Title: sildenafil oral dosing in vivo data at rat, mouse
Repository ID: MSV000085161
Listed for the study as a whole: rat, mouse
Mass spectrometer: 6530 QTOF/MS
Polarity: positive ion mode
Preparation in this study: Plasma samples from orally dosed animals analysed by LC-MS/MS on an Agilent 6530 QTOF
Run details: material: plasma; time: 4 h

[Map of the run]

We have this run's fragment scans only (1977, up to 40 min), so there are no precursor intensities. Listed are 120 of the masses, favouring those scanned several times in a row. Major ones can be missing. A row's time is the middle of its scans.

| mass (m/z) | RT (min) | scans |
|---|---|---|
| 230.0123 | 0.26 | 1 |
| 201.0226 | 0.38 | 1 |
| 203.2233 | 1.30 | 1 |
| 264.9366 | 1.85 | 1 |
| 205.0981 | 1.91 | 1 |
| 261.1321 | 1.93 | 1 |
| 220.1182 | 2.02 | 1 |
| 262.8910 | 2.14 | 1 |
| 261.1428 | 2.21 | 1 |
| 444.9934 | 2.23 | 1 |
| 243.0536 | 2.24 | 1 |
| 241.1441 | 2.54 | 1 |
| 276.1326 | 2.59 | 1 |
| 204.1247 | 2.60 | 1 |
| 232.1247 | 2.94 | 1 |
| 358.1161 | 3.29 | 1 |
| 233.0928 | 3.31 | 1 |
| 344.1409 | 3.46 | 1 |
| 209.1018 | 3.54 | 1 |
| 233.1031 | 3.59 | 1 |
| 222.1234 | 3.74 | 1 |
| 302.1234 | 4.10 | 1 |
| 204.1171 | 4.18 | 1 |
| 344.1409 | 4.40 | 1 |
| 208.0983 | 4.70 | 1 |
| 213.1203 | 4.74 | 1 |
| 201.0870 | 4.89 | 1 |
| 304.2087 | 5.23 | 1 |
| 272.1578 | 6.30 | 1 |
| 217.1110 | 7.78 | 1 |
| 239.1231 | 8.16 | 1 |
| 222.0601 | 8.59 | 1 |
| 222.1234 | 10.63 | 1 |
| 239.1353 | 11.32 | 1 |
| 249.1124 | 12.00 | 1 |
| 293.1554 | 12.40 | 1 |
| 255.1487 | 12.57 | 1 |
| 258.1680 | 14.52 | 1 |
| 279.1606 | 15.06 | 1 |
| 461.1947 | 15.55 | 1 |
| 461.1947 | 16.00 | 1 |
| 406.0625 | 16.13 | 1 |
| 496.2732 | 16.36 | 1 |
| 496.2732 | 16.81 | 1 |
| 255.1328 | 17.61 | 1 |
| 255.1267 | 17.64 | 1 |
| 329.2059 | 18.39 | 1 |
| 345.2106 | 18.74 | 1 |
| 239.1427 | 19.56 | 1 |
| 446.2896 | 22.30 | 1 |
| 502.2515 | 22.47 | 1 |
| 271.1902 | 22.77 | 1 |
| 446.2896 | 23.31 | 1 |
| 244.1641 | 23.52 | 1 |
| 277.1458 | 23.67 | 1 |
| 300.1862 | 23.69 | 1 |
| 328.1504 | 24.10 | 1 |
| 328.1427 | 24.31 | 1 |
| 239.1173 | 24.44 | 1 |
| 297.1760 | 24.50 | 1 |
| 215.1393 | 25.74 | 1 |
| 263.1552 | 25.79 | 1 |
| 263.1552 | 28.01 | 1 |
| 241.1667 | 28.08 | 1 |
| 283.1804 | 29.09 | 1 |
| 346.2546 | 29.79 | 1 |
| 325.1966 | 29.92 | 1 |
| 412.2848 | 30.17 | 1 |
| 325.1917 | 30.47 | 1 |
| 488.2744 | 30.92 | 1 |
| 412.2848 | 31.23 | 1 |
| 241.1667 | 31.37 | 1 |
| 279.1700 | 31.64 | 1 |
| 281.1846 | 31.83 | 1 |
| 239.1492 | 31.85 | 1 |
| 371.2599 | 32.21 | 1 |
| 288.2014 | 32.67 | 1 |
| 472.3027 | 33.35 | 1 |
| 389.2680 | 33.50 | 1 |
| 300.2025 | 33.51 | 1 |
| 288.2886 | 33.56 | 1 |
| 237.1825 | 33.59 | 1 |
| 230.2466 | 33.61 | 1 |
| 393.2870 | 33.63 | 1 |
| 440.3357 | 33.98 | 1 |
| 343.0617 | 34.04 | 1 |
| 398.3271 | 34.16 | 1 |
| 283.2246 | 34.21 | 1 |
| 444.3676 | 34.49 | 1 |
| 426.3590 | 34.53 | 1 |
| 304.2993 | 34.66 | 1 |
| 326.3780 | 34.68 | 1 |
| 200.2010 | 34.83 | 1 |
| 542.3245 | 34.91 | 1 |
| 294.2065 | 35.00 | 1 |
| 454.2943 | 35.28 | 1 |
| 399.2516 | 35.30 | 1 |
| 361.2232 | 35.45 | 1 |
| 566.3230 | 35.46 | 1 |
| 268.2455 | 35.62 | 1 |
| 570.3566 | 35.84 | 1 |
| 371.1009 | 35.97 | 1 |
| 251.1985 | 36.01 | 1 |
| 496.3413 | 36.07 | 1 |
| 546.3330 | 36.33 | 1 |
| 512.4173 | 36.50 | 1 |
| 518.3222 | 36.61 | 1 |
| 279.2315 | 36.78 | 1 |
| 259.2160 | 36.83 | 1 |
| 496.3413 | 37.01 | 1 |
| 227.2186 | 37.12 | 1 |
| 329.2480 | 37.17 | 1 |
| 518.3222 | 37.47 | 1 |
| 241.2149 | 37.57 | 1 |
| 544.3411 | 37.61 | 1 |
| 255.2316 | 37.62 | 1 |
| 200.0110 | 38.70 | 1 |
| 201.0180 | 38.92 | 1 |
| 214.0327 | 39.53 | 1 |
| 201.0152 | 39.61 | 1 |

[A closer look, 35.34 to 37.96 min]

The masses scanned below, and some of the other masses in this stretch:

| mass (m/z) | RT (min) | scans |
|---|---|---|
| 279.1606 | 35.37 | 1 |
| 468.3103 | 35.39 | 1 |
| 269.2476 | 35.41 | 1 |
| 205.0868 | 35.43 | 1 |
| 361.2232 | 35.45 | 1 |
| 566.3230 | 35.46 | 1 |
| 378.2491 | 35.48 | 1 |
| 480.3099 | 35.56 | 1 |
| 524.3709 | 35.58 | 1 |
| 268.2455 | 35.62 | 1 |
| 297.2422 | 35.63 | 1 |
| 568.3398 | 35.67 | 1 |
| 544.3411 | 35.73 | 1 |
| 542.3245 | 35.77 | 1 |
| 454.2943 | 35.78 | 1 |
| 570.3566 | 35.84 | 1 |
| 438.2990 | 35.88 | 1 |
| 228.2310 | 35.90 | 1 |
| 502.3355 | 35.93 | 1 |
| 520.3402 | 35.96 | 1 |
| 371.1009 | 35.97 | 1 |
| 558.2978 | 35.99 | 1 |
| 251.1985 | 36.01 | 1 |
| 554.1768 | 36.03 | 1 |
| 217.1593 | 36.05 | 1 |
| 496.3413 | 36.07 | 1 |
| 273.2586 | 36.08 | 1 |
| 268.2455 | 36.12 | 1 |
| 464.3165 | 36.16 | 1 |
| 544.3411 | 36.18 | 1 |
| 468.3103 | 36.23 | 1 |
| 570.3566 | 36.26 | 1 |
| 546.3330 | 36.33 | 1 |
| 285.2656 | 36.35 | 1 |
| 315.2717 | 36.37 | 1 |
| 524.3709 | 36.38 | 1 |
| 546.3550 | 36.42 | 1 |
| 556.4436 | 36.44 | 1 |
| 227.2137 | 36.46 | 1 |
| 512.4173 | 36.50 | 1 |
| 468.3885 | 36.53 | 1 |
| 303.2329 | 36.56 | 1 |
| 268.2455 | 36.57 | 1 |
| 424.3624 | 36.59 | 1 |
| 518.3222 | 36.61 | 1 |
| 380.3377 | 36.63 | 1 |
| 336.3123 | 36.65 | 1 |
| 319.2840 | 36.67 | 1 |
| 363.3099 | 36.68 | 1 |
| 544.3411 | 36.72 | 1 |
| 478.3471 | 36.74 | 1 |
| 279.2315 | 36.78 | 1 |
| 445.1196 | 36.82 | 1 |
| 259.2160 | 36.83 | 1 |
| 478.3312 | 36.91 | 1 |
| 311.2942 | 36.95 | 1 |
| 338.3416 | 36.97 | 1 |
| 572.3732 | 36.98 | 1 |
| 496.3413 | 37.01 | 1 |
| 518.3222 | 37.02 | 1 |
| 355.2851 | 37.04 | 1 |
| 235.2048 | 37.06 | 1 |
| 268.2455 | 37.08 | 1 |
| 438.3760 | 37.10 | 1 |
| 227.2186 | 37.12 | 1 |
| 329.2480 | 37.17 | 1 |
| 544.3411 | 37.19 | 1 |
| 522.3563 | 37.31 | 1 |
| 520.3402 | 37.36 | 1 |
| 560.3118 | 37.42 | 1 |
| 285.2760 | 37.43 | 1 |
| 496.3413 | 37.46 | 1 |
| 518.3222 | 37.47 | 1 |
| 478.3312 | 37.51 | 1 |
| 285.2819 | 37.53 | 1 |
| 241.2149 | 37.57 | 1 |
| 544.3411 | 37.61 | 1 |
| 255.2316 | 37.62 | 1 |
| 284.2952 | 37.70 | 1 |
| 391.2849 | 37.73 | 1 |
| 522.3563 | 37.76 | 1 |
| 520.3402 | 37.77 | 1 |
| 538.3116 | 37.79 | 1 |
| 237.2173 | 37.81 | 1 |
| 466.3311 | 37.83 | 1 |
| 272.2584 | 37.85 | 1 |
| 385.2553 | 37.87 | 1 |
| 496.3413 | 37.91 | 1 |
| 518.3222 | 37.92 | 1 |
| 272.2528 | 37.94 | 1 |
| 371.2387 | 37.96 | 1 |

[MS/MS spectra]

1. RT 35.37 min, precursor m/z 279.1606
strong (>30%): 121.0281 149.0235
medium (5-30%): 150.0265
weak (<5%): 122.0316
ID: C16H23O4+; most likely C16H22O4 as [M+H]+. No structure assigned. Likely class: Benzene and substituted derivatives.
Peaks:
121.0281: C7H5O2+
149.0235: C8H5O3+

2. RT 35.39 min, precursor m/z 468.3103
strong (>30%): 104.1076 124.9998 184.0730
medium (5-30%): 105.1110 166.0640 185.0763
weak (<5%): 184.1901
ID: Level 3: LPC 14:0 | C22H46NO7P | [M+H]+.
Peaks:
104.1076: C5H14NO+
124.9998: C2H6O4P+
184.0730: C5H15NO4P+

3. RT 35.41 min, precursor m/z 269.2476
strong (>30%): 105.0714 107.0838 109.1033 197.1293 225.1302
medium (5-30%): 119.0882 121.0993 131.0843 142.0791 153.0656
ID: The ion is C17H33O2+. A better scan would help confirm this. Some main peaks are unassigned, so the spectrum may be mixed.

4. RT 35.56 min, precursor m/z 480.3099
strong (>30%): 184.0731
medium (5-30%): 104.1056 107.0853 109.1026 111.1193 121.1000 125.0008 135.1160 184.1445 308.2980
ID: lysophosphatidylcholine; LPC 15:1; C23H46NO7P; [M+H]+.
Peaks:
107.0853: C8H11+
121.1000: C9H13+
125.0008: C2H6O4P+
135.1160: C10H15+
184.0731: C5H15NO4P+

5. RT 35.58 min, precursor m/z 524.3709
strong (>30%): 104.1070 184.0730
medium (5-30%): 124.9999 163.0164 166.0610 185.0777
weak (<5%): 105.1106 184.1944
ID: lysophosphatidylcholine; LPC 18:0; C26H54NO7P; [M+H]+.
Peaks:
104.1070: C5H14NO+
124.9999: C2H6O4P+
163.0164: C5H8O4P+
184.0730: C5H15NO4P+

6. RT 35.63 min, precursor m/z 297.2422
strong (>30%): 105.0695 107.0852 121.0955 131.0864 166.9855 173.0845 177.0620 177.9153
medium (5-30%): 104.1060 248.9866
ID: Tentative composition C18H33O3+. Some main peaks are unassigned, so the spectrum may be mixed.

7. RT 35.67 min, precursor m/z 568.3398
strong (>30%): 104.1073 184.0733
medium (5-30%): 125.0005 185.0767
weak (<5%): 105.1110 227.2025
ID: Lipid: LPC 22:6 (C30H50NO7P, [M+H]+).
Peaks:
104.1073: C5H14NO+
125.0005: C2H6O4P+
184.0733: C5H15NO4P+

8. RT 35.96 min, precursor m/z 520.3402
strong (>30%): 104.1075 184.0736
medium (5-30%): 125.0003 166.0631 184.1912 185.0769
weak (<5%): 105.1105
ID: LPC 18:2, C26H50NO7P, [M+H]+; lysophosphatidylcholine by its class-specific fragments.
Peaks:
104.1075: C5H14NO+
125.0003: C2H6O4P+
166.0631: C5H13NO3P+
184.0736: C5H15NO4P+

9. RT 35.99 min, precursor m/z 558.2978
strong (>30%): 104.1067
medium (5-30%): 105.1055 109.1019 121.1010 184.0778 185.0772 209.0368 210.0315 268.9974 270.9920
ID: Appears at about the same time as scan 8, and the two masses fit one molecule, C26H50NO7P, as [M+H]+ there and [M+K]+ here. Going by this scan only: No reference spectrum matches. Formula: undetermined. Low-mass fragments fit 121.1010 C9H13+, 109.1019 C8H13+, 104.1067 C5H14NO+. Often a marker: 104.1067 (choline); isomers are possible.

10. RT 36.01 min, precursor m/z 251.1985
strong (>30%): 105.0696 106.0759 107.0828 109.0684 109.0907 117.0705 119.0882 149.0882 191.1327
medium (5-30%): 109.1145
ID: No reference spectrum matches. Formula: undetermined. Low-mass fragments fit 105.0696 C8H9+.

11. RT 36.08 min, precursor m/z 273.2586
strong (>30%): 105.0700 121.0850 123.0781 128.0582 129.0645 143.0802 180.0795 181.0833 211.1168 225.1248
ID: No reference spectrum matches. Formula: undetermined. Low-mass fragments fit 105.0700 C8H9+.

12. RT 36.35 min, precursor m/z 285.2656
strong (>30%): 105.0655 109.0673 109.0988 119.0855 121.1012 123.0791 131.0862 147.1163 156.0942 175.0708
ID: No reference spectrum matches. Formula: undetermined.

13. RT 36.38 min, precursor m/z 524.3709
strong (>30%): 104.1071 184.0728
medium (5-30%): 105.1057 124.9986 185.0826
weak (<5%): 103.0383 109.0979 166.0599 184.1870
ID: Lipid: LPC 18:0 (C26H54NO7P, [M+H]+).
Peaks:
103.0383: C4H7O3+
104.1071: C5H14NO+
124.9986: C2H6O4P+
184.0728: C5H15NO4P+

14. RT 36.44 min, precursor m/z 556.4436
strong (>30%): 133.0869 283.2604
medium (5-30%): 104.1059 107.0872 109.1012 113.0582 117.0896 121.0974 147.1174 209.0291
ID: Tentative composition C28H62NO9+. A better scan would help confirm this.

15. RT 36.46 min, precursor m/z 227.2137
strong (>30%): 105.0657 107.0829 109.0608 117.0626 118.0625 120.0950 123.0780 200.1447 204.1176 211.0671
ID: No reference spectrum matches. Formula: undetermined.

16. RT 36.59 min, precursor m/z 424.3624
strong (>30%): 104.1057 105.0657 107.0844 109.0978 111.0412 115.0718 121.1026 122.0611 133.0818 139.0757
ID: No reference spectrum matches. Formula: undetermined. Low-mass fragments fit 122.0611 C7H8NO+.

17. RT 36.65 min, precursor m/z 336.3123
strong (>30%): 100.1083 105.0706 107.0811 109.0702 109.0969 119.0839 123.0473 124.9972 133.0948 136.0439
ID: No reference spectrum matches. Formula: undetermined. Low-mass fragments fit 107.0811 C3H11N2O2+, 105.0706 C8H9+.

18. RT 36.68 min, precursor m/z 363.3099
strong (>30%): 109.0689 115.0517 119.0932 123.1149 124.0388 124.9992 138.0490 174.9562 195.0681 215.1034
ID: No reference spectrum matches. Formula: undetermined.

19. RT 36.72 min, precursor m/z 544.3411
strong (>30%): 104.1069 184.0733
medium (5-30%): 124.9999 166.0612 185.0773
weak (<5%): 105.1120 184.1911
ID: Lipid: LPC 20:4 (C28H50NO7P, [M+H]+).
Peaks:
104.1069: C5H14NO+
124.9999: C2H6O4P+
184.0733: C5H15NO4P+

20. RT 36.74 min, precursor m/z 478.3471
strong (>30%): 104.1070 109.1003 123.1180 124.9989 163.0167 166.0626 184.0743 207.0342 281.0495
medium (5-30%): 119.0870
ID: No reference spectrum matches. Formula: undetermined. Low-mass fragments fit 123.1180 C9H15+, 104.1070 C5H14NO+. Often a marker: 104.1070 (choline); isomers are possible.

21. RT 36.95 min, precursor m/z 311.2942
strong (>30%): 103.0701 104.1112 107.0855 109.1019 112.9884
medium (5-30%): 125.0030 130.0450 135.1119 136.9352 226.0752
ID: Tentative composition C20H39O2+. Some main peaks are unassigned, so the spectrum may be mixed.

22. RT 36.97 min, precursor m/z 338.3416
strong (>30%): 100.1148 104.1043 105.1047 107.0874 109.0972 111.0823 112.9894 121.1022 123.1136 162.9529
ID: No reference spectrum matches. Formula: undetermined. Low-mass fragments fit 121.1022 C9H13+.

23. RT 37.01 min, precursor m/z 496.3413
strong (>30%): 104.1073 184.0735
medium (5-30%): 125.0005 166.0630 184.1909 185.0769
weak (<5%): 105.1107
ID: Fragments are those of a lysophosphatidylcholine. Mass fits LPC 16:0, C24H50NO7P, as [M+H]+. Branching and the place of the chain on the backbone are not determined.
Peaks:
104.1073: C5H14NO+
125.0005: C2H6O4P+
166.0630: C5H13NO3P+
184.0735: C5H15NO4P+

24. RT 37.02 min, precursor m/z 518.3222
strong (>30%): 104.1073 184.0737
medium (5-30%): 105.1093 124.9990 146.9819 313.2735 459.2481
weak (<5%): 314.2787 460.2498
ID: Appears at about the same time as scan 23, and together they fit one molecule, C24H50NO7P, as [M+H]+ there and [M+Na]+ here. Tentative: LPC 16:0 (C24H50NO7P, [M+Na]+).
Peaks:
104.1073: C5H14NO+
146.9819: C2H5NaO4P+
313.2735: C19H37O3+
459.2481: C21H41NaO7P+ loss of C3H9N

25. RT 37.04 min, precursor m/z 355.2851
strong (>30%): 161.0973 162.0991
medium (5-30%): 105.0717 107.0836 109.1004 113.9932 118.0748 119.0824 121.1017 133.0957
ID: Tentative composition C21H39O4+. Some main peaks are unassigned, so the spectrum may be mixed.

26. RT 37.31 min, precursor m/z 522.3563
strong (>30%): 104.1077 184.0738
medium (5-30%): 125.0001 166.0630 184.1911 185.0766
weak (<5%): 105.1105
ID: Fragments are those of a lysophosphatidylcholine. Mass fits LPC 18:1, C26H52NO7P, as [M+H]+.
Peaks:
104.1077: C5H14NO+
125.0001: C2H6O4P+
166.0630: C5H13NO3P+
184.0738: C5H15NO4P+

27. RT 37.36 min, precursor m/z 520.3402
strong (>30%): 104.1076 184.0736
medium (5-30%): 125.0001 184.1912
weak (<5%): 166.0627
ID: lysophosphatidylcholine; LPC 18:2; C26H50NO7P; [M+H]+.
Peaks:
104.1076: C5H14NO+
125.0001: C2H6O4P+
166.0627: C5H13NO3P+
184.0736: C5H15NO4P+

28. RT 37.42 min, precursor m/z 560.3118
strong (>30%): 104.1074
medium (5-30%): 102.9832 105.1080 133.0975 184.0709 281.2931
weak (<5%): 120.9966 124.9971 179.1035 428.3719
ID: Probably LPC 18:1, C26H52NO7P, as [M+K]+.
Peaks:
102.9832: C4H2KN+•
104.1074: C5H14NO+

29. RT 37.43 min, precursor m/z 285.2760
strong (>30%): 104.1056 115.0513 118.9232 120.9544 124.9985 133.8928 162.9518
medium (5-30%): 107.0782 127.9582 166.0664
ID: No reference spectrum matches. Formula: undetermined.

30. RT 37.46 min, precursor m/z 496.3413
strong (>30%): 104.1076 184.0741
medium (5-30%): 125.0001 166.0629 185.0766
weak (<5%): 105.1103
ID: [M+H]+ of LPC 16:0, C24H50NO7P (rule-based lipid annotation).
Peaks:
104.1076: C5H14NO+
125.0001: C2H6O4P+
166.0629: C5H13NO3P+
184.0741: C5H15NO4P+

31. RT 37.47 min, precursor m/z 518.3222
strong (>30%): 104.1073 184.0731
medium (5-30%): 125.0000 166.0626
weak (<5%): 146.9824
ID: Appears at about the same time as scan 30, and the two masses fit one molecule, C24H50NO7P, as [M+H]+ there and [M+Na]+ here. Without that clue: C26H49NO7P+; most likely C26H48NO7P as [M+H]+. No structure assigned. Likely class: Glycerophospholipids.
Peaks:
104.1073: C5H14NO+
125.0000: C2H6O4P+
166.0626: C5H13NO3P+
184.0731: C5H15NO4P+

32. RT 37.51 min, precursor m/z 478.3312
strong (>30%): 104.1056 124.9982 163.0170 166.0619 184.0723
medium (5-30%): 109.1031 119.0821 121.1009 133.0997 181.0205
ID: Tentative composition C24H49NO6P+. A better scan would help confirm this.

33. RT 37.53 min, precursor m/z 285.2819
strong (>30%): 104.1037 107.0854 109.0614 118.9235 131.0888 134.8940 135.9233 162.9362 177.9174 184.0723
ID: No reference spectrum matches. Formula: undetermined.

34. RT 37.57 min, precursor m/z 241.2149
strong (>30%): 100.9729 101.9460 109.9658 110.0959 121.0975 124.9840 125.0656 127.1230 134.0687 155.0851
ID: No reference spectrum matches. Formula: undetermined.

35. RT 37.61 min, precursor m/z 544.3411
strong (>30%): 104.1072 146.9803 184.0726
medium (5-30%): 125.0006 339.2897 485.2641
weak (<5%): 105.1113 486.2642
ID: Tentatively the lipid LPC 20:4 (C28H50NO7P, [M+H]+).
Peaks:
104.1072: C5H14NO+
125.0006: C2H6O4P+
184.0726: C5H15NO4P+
339.2897: C21H39O3+
485.2641: C25H42O7P+ loss of C3H9N
486.2642: C24H41NO7P+ loss of C4H10

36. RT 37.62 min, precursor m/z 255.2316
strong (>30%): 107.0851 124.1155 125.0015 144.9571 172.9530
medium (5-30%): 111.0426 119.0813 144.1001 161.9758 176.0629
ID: Tentative composition C16H31O2+. A better scan would help confirm this. Some main peaks are unassigned, so the spectrum may be mixed.

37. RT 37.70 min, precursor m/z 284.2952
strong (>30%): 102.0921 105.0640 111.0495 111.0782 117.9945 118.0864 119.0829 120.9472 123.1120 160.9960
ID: Tentative composition C18H38NO+. Some main peaks are unassigned, so the spectrum may be mixed.

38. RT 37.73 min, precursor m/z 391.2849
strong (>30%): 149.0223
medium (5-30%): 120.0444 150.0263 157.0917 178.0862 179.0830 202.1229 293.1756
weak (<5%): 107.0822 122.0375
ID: C24H39O4+; most likely C24H38O4 as [M+H]+. No structure assigned. Likely class: Benzene and substituted derivatives.
Peaks:
149.0223: C8H5O3+
293.1756: C17H25O4+ loss of C7H14

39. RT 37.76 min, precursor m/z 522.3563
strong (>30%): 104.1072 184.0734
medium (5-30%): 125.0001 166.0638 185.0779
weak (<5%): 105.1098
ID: Fragments are those of a lysophosphatidylcholine. Mass fits LPC 18:1, C26H52NO7P, as [M+H]+.
Peaks:
104.1072: C5H14NO+
125.0001: C2H6O4P+
166.0638: C5H13NO3P+
184.0734: C5H15NO4P+

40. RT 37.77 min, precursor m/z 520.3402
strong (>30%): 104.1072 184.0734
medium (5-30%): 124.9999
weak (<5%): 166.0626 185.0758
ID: LPC 18:2, C26H50NO7P, [M+H]+; lysophosphatidylcholine by its class-specific fragments.
Peaks:
104.1072: C5H14NO+
124.9999: C2H6O4P+
166.0626: C5H13NO3P+
184.0734: C5H15NO4P+

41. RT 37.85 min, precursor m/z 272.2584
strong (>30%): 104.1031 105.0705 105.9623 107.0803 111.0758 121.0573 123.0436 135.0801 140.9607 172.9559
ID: Tentative composition C16H34NO2+. Some main peaks are unassigned, so the spectrum may be mixed.

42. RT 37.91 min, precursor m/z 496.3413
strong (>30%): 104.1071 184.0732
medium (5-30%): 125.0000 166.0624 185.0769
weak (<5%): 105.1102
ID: lysophosphatidylcholine; LPC 16:0; C24H50NO7P; [M+H]+. The spectrum gives chain length, not branching or attachment site.
Peaks:
104.1071: C5H14NO+
125.0000: C2H6O4P+
166.0624: C5H13NO3P+
184.0732: C5H15NO4P+

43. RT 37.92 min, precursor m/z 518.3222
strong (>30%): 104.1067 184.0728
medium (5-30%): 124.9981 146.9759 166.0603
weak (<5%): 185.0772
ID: Appears at about the same time as scan 42, and together they fit one molecule, C24H50NO7P, as [M+H]+ there and [M+Na]+ here. The ion is then C24H50NNaO7P+.
Peaks:
104.1067: C5H14NO+

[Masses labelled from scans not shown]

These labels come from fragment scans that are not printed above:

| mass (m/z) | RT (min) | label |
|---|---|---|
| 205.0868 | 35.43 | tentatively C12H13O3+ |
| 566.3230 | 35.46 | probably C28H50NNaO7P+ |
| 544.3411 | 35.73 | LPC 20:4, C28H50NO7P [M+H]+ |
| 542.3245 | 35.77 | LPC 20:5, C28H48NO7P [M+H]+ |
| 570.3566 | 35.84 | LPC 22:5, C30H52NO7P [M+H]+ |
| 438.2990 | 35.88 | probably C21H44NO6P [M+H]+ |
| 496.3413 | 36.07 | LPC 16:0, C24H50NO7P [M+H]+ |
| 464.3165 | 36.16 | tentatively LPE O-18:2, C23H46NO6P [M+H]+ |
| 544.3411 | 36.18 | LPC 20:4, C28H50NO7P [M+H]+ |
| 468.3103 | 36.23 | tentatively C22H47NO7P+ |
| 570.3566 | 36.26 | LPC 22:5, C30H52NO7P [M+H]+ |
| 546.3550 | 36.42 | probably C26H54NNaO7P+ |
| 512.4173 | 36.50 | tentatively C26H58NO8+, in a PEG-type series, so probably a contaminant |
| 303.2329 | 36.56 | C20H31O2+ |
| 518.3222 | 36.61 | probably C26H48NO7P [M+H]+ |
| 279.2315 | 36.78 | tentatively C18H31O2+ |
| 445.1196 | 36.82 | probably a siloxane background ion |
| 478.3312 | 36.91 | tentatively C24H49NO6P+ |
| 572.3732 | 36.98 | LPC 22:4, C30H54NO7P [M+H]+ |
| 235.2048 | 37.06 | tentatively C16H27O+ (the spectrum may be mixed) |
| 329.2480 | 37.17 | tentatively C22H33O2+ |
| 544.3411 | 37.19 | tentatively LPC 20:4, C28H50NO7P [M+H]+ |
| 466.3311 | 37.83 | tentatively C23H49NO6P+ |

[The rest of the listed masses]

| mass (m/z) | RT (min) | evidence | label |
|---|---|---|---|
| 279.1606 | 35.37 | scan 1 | probably C16H22O4 [M+H]+ |
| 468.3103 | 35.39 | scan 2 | LPC 14:0, C22H46NO7P [M+H]+ |
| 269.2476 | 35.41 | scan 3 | probably C17H33O2+ (the spectrum may be mixed) |
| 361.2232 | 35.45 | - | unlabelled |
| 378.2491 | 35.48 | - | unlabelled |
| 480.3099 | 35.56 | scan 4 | LPC 15:1, C23H46NO7P [M+H]+ |
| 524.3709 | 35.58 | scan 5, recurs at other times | LPC 18:0, C26H54NO7P [M+H]+ (perhaps background, or a peak's tail) |
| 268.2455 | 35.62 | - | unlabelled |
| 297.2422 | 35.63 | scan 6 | tentatively C18H33O3+ (the spectrum may be mixed) |
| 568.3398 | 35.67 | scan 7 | LPC 22:6, C30H50NO7P [M+H]+ |
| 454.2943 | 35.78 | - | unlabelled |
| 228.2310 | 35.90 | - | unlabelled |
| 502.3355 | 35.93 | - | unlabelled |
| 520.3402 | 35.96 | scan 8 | LPC 18:2, C26H50NO7P [M+H]+ |
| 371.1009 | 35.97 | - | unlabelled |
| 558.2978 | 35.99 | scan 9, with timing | probably [M+K]+ of the molecule that gives 520.3402 (LPC 18:2) |
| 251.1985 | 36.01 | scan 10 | unlabelled |
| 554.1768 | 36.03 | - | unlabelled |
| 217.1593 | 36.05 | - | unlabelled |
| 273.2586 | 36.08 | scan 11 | unlabelled |
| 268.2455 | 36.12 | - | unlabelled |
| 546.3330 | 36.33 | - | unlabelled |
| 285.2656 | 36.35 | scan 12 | unlabelled |
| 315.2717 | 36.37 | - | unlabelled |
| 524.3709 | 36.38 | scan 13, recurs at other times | LPC 18:0, C26H54NO7P [M+H]+ (perhaps background, or a peak's tail) |
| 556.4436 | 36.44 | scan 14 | tentatively C28H62NO9+, in a PEG-type series, so probably a contaminant |
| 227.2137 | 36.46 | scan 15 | unlabelled |
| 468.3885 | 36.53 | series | probably a PEG-type polymer or detergent, one of a series with steps of C2H4O |
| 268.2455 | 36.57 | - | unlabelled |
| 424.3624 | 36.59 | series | probably a PEG-type polymer or detergent, one of a series with steps of C2H4O |
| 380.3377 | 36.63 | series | probably a PEG-type polymer or detergent, one of a series with steps of C2H4O |
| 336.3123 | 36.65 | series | probably a PEG-type polymer or detergent, one of a series with steps of C2H4O |
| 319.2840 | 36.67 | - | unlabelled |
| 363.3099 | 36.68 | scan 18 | unlabelled |
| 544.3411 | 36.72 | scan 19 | LPC 20:4, C28H50NO7P [M+H]+ |
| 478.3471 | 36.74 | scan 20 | unlabelled |
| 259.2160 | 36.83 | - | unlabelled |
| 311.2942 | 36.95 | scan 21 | tentatively C20H39O2+ (the spectrum may be mixed) |
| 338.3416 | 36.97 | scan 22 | unlabelled |
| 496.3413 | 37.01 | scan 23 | LPC 16:0, C24H50NO7P [M+H]+ |
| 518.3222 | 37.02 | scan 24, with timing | probably [M+Na]+ of the molecule that gives 496.3413 (LPC 16:0) |
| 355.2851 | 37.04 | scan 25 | tentatively C21H39O4+ (the spectrum may be mixed) |
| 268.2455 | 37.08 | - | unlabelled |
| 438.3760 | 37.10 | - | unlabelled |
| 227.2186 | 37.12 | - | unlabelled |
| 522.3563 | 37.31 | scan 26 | LPC 18:1, C26H52NO7P [M+H]+ |
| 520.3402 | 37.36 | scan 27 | LPC 18:2, C26H50NO7P [M+H]+ |
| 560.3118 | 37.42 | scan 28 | likely LPC 18:1, C26H52NO7P [M+K]+ |
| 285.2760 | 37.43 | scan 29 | unlabelled |
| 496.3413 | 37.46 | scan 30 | LPC 16:0, C24H50NO7P [M+H]+ |
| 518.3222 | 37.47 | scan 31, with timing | probably C26H48NO7P [M+H]+, though it may just be [M+Na]+ of the molecule that gives 496.3413 (LPC 16:0) |
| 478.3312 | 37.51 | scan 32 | tentatively C24H49NO6P+ |
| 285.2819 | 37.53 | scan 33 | unlabelled |
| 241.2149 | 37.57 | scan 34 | unlabelled |
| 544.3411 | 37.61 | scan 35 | tentatively LPC 20:4, C28H50NO7P [M+H]+ |
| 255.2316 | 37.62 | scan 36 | tentatively C16H31O2+ (the spectrum may be mixed) |
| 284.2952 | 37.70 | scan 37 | tentatively C18H38NO+ (the spectrum may be mixed) |
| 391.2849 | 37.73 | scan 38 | probably C24H38O4 [M+H]+ |
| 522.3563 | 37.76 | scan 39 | LPC 18:1, C26H52NO7P [M+H]+ |
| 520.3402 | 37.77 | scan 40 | LPC 18:2, C26H50NO7P [M+H]+ |
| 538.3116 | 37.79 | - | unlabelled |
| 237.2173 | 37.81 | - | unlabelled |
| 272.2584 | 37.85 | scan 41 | tentatively C16H34NO2+ (the spectrum may be mixed) |
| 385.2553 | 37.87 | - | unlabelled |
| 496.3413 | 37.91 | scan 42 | LPC 16:0, C24H50NO7P [M+H]+ |
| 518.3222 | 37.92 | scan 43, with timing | probably [M+Na]+ of the molecule that gives 496.3413 (LPC 16:0) |
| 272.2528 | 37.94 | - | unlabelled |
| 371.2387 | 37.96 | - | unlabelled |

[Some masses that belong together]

- At 35.96 min, 2 masses probably come from one molecule, LPC 18:2 (C26H50NO7P): 520.3402 [M+H]+ and 558.2978 [M+K]+.
- At 37.01 min, 2 masses probably come from one molecule, LPC 16:0 (C24H50NO7P): 496.3413 [M+H]+ and 518.3222 [M+Na]+.
- At 37.91 min, 2 masses probably come from one molecule, LPC 16:0 (C24H50NO7P): 496.3413 [M+H]+ and 518.3222 [M+Na]+.